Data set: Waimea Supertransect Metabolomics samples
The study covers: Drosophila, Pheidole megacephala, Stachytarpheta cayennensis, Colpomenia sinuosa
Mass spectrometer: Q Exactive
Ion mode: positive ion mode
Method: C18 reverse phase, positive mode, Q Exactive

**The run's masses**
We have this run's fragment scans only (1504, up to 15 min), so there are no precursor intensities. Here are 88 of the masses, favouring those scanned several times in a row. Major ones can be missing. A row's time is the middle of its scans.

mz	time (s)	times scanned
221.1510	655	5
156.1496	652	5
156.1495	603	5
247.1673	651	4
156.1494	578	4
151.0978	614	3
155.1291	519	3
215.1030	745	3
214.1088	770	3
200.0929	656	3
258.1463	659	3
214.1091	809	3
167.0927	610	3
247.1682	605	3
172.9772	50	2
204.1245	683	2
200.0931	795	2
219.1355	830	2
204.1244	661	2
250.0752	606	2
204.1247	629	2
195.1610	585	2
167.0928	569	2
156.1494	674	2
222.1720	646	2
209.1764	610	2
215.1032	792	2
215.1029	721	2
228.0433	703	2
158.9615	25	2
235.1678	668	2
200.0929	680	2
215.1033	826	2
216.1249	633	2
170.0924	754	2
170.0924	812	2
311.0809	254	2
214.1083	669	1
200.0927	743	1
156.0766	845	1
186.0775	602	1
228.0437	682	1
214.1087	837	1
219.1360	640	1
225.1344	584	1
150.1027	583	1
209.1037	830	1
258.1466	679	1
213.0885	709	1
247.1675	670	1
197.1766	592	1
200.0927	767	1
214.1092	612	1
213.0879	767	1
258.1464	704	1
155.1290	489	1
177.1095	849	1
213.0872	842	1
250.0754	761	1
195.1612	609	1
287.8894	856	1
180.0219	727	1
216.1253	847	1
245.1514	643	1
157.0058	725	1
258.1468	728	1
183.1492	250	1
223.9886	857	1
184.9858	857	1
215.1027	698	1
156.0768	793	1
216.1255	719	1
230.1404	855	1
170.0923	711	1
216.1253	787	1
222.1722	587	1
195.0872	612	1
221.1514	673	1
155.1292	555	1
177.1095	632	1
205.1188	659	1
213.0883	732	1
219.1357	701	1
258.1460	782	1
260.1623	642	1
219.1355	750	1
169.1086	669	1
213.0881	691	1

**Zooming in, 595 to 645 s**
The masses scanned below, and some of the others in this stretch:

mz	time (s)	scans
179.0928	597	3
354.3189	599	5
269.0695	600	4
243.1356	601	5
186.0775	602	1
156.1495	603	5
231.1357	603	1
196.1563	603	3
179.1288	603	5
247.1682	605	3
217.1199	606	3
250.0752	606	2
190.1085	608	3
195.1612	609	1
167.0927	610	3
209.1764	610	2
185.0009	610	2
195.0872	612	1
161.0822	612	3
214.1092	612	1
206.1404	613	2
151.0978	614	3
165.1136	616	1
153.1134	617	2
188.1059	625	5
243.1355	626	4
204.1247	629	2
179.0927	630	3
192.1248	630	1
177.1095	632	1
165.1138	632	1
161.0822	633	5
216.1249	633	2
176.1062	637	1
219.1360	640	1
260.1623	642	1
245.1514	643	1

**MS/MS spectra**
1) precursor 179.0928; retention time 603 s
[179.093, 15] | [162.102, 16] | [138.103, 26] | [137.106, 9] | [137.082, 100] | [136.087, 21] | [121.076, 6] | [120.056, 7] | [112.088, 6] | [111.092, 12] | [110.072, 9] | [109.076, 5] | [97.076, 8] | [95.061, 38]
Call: Losses from the precursor: C2H2O to 137.082. Fragments with one fitting formula: 137.082 C5H13O4+, 112.088 C5H10N3+, 97.076 C5H9N2+, 95.061 C5H7N2+.

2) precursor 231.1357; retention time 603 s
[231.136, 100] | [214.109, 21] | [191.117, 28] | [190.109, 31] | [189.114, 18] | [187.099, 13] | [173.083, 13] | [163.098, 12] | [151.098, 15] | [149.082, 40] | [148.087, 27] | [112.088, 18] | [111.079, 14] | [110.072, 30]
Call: Losses from the precursor: NH3 to 214.109. Fragments with one fitting formula: 173.083 C8H13O4+, 163.098 C7H15O4+, 151.098 C6H15O4+, 149.082 C6H13O4+, 110.072 C5H8N3+.

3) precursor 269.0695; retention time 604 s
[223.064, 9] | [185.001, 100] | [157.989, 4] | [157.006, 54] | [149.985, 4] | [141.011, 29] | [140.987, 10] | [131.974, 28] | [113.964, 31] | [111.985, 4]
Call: Likely calcium adduct ion: CaC9H18O5Na+.

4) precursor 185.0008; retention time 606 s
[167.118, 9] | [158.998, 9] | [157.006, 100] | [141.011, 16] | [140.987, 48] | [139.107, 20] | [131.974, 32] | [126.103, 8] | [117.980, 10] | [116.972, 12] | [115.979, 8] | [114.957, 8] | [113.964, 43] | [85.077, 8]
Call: Reads as inorganic or metal-containing ion.

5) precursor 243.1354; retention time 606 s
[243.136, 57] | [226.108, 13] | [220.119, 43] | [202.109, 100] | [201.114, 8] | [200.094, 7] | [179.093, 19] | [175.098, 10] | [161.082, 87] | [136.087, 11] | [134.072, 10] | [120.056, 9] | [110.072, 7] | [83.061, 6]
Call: Losses from the precursor: NH3 to 226.108. Fragments with one fitting formula: 161.082 C7H13O4+, 110.072 C5H8N3+, 83.061 C4H7N2+.

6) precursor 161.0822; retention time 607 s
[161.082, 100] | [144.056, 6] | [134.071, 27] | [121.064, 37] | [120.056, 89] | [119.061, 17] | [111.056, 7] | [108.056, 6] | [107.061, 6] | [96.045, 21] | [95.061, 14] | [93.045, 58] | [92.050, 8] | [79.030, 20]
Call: Fragments with one fitting formula: 96.045 C5H6NO+, 95.061 C5H7N2+, 93.045 C5H5N2+, 92.050 C6H6N+, 79.030 C4H3N2+.

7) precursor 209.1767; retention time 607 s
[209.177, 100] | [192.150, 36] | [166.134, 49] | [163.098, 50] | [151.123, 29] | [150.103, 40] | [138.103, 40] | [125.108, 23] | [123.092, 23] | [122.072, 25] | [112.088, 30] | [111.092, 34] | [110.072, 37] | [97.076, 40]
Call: Losses from the precursor: NH3 to 192.150, C3H9N to 150.103. Fragments with one fitting formula: 112.088 C5H10N3+, 110.072 C5H8N3+.

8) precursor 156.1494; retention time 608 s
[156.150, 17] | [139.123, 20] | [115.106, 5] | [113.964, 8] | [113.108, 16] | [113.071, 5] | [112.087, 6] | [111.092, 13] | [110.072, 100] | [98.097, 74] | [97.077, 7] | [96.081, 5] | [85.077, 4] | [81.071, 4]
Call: Likely formula C8H17N3 ([M+H]+, ion C8H18N3+).

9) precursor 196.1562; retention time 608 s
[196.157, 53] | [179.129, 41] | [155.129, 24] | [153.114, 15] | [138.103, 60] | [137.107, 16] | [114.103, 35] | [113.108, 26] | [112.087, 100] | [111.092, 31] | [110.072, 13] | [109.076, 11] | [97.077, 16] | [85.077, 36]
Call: Best ion formula, uncertain: C9H18N5+.
Peak assignments: 85.077 C4H9N2+; 97.077 C5H9N2+ loss of C4H9N3; 109.076 C6H9N2+ loss of C3H9N3; 110.072 C5H8N3+ loss of C4H10N2; 111.092 C6H11N2+ loss of C3H7N3; 112.087 C5H10N3+ loss of C4H8N2; 113.108 C6H13N2+ loss of C3H5N3; 114.103 C5H12N3+ loss of C4H6N2; 153.114 C7H13N4+ loss of C2H5N; 196.157 C9H18N5+ precursor

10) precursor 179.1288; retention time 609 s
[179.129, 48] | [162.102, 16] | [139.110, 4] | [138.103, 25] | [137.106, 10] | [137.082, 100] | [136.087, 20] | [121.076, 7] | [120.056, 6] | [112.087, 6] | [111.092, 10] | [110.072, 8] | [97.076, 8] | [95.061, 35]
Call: Losses from the precursor: NH3 to 162.102, C3H6 to 137.082. Fragments with one fitting formula: 137.082 C5H13O4+, 112.087 C5H10N3+, 97.076 C5H9N2+, 95.061 C5H7N2+.

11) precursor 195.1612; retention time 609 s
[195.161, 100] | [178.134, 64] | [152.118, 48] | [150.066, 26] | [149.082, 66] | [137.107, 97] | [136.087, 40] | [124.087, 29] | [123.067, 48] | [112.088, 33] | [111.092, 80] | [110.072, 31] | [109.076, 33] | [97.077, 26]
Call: Fragments with one fitting formula: 123.067 C4H11O4+, 112.088 C5H10N3+, 110.072 C5H8N3+, 97.077 C5H9N2+.

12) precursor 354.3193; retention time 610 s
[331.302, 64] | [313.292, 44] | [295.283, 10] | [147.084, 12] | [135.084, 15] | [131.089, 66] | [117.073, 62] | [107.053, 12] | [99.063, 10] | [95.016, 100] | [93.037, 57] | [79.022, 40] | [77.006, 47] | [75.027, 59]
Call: No confident match or formula.

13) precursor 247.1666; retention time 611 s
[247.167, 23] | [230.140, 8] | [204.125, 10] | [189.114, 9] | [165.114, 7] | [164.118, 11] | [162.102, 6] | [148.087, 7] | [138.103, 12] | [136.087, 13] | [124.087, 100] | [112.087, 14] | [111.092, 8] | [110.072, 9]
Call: Best ion formula, uncertain: C11H23N2O4+.

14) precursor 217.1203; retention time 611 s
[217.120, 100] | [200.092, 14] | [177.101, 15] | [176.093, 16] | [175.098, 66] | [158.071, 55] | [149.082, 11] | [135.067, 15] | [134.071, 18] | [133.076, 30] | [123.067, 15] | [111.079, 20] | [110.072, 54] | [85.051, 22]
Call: Best ion formula, uncertain: C10H13N6+. This scan alone may not settle the call.

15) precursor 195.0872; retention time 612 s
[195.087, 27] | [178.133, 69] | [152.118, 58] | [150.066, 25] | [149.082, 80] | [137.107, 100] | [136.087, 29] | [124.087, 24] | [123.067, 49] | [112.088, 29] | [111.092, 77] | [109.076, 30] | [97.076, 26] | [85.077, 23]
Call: Losses from the precursor: CH3NO to 150.066, CH2O2 to 149.082. Fragments with one fitting formula: 149.082 C6H13O4+, 112.088 C5H10N3+, 97.076 C5H9N2+, 85.077 C4H9N2+.

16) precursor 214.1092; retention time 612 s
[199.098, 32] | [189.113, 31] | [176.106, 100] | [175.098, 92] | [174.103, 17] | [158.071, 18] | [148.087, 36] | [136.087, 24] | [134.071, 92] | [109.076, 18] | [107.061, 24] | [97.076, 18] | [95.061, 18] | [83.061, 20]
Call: Fragments with one fitting formula: 97.076 C5H9N2+, 95.061 C5H7N2+, 83.061 C4H7N2+.

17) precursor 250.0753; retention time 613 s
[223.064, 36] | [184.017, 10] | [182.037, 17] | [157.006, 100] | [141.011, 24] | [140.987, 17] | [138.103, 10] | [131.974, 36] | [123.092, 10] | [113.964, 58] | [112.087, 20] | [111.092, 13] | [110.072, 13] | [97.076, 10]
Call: Likely iron adduct ion: FeC9H19N2ONa+.

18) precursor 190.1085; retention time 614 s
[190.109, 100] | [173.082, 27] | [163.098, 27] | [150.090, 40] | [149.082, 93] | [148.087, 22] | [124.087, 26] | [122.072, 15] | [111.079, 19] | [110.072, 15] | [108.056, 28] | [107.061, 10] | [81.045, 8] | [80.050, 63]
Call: Losses from the precursor: NH3 to 173.082, HCN to 163.098. Ranked ion formulas (unconfirmed): C8H16NO4+ 0.72. If C8H16NO4+: fragments: 173.082 C8H13O4+, 163.098 C7H15O4+, 149.082 C6H13O4+, 80.050 C5H6N+.

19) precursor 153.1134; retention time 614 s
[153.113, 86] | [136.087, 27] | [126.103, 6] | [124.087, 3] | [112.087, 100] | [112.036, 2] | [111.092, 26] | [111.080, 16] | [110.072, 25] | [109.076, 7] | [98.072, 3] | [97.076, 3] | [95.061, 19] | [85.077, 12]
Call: Best ion formula, uncertain: C7H13N4+.
Peak assignments: 85.077 C4H9N2+ loss of C3H4N2; 95.061 C5H7N2+ loss of C2H6N2; 109.076 C6H9N2+ loss of CH4N2; 110.072 C5H8N3+ loss of C2H5N; 111.092 C6H11N2+ loss of CH2N2; 112.087 C5H10N3+ loss of C2H3N; 153.113 C7H13N4+ precursor

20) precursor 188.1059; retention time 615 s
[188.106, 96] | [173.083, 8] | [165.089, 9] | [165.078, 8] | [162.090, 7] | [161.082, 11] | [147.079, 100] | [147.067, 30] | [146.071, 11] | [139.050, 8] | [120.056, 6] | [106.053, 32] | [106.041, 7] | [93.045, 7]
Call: Fragments with one fitting formula: 173.083 C8H13O4+.

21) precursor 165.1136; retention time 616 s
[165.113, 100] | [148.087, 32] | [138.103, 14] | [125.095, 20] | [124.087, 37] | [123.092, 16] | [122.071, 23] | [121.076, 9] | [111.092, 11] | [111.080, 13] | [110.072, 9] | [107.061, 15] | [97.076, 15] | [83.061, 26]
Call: Possibly a dimer of the ion at 83.061. Losses from the precursor: NH3 to 148.087, HCN to 138.103. Fragments with one fitting formula: 97.076 C5H9N2+, 83.061 C4H7N2+.

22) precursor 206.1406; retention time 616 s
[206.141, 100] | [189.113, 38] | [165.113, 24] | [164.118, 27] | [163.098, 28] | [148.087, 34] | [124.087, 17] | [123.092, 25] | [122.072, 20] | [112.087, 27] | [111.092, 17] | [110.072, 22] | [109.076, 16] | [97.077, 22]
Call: Best ion formula, uncertain: C10H16N5+. This scan alone may not settle the call.
Peak assignments: 97.077 C5H9N2+; 109.076 C6H9N2+ loss of C4H7N3; 110.072 C5H8N3+ loss of C5H8N2; 111.092 C6H11N2+ loss of C4H5N3; 112.087 C5H10N3+ loss of C5H6N2; 123.092 C7H11N2+ loss of C3H5N3; 206.141 C10H16N5+ precursor

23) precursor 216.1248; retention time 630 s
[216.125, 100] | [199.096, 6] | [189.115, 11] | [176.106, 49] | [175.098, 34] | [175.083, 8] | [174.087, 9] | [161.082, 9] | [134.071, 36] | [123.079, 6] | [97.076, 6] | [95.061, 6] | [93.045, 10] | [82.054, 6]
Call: Losses from the precursor: HCN to 189.115. Fragments with one fitting formula: 161.082 C7H13O4+, 97.076 C5H9N2+, 95.061 C5H7N2+, 93.045 C5H5N2+.

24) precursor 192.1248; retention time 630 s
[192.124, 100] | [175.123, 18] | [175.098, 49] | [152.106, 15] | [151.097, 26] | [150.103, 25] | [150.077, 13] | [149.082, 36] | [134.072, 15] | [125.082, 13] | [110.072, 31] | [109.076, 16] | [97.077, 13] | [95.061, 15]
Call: Losses from the precursor: NH3 to 175.098, C3H6 to 150.077. Fragments with one fitting formula: 150.077 C5H12NO4+, 149.082 C6H13O4+, 110.072 C5H8N3+, 97.077 C5H9N2+, 95.061 C5H7N2+.

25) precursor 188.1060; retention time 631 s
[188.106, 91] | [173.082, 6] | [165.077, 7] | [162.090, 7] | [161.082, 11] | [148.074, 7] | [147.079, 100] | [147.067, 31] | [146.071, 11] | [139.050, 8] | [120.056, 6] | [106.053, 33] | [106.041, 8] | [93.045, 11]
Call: Fragments with one fitting formula: 173.082 C8H13O4+, 161.082 C7H13O4+, 147.067 C6H11O4+.

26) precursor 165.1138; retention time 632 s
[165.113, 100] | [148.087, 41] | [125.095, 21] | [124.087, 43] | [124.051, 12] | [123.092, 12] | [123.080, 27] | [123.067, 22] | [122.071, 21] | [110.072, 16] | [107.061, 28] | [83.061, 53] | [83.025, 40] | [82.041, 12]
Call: Possibly a dimer of the ion at 83.061. Losses from the precursor: NH3 to 148.087, C3H6 to 123.067. Fragments with one fitting formula: 123.067 C4H11O4+, 83.061 C4H7N2+, 82.041 C3H4N3+.

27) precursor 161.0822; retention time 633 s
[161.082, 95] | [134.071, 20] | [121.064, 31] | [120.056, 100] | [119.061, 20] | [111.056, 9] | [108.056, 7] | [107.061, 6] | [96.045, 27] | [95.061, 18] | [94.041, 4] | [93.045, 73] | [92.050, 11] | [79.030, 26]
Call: Fragments with one fitting formula: 108.056 C5H6N3+, 96.045 C5H6NO+, 95.061 C5H7N2+, 93.045 C5H5N2+, 92.050 C6H6N+, 79.030 C4H3N2+.

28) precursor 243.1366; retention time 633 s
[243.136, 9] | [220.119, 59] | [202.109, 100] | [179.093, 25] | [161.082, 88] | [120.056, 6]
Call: Best ion formula, uncertain: C12H15N6+. This ion alone may not settle the call.

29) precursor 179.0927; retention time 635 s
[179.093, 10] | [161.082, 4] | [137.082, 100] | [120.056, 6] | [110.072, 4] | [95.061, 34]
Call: Losses from the precursor: C2H2O to 137.082. Fragments with one fitting formula: 137.082 C5H13O4+, 95.061 C5H7N2+.

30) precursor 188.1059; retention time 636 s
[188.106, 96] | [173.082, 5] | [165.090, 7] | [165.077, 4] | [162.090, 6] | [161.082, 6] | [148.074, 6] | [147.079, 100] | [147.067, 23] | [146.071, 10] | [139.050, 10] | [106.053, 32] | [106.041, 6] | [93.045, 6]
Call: Fragments with one fitting formula: 161.082 C7H13O4+, 147.067 C6H11O4+.

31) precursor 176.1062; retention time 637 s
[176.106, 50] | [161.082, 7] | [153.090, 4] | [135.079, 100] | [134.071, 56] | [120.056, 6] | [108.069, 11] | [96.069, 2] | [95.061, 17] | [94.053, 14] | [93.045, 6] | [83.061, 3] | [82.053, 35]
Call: Fragments with one fitting formula: 161.082 C7H13O4+.

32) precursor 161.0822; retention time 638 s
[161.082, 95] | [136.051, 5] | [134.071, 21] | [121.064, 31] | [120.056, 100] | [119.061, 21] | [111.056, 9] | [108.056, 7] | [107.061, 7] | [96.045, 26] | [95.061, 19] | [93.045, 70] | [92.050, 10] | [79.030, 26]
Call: Fragments with one fitting formula: 96.045 C5H6NO+, 95.061 C5H7N2+, 93.045 C5H5N2+, 92.050 C6H6N+, 79.030 C4H3N2+.

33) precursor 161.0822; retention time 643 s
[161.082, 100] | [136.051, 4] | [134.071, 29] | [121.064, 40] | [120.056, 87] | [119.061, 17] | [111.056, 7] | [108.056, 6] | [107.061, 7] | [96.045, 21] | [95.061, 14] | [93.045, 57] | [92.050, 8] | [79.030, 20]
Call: Fragments with one fitting formula: 96.045 C5H6NO+, 95.061 C5H7N2+, 93.045 C5H5N2+, 92.050 C6H6N+, 79.030 C4H3N2+.

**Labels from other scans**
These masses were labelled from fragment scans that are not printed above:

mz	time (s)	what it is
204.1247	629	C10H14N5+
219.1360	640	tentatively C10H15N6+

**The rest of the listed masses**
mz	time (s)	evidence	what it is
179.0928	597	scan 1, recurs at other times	not assigned (perhaps background, or a peak's tail)
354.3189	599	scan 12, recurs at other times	not assigned (perhaps background, or a peak's tail)
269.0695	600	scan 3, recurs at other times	probably a calcium adduct ion (perhaps background, or a peak's tail)
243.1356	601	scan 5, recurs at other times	not assigned (perhaps background, or a peak's tail)
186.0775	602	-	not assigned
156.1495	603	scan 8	probably C8H17N3 [M+H]+
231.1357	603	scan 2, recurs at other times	not assigned (perhaps background, or a peak's tail)
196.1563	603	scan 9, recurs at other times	tentatively C9H18N5+ (perhaps background, or a peak's tail)
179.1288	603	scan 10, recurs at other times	not assigned (perhaps background, or a peak's tail)
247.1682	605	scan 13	tentatively C11H23N2O4+
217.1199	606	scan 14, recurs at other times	tentatively C10H13N6+ (perhaps background, or a peak's tail)
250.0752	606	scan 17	probably an iron adduct ion
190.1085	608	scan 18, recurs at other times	not assigned (perhaps background, or a peak's tail)
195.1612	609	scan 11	not assigned
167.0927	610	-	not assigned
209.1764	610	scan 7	not assigned
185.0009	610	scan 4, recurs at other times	probably an inorganic or metal-containing ion (perhaps background, or a peak's tail)
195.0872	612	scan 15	not assigned
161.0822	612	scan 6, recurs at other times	not assigned (perhaps background, or a peak's tail)
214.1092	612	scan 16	not assigned
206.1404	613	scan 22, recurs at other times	tentatively C10H16N5+ (perhaps background, or a peak's tail)
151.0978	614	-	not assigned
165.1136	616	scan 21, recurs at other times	not assigned (perhaps background, or a peak's tail)
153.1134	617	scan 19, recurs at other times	tentatively C7H13N4+ (perhaps background, or a peak's tail)
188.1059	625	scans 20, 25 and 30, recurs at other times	not assigned (perhaps background, or a peak's tail)
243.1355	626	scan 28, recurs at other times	tentatively C12H15N6+ (perhaps background, or a peak's tail)
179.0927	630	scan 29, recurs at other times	not assigned (perhaps background, or a peak's tail)
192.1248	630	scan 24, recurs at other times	not assigned (perhaps background, or a peak's tail)
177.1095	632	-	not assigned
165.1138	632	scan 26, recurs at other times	not assigned (perhaps background, or a peak's tail)
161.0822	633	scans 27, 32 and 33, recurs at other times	not assigned (perhaps background, or a peak's tail)
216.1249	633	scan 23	not assigned
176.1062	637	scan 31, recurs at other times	not assigned (perhaps background, or a peak's tail)
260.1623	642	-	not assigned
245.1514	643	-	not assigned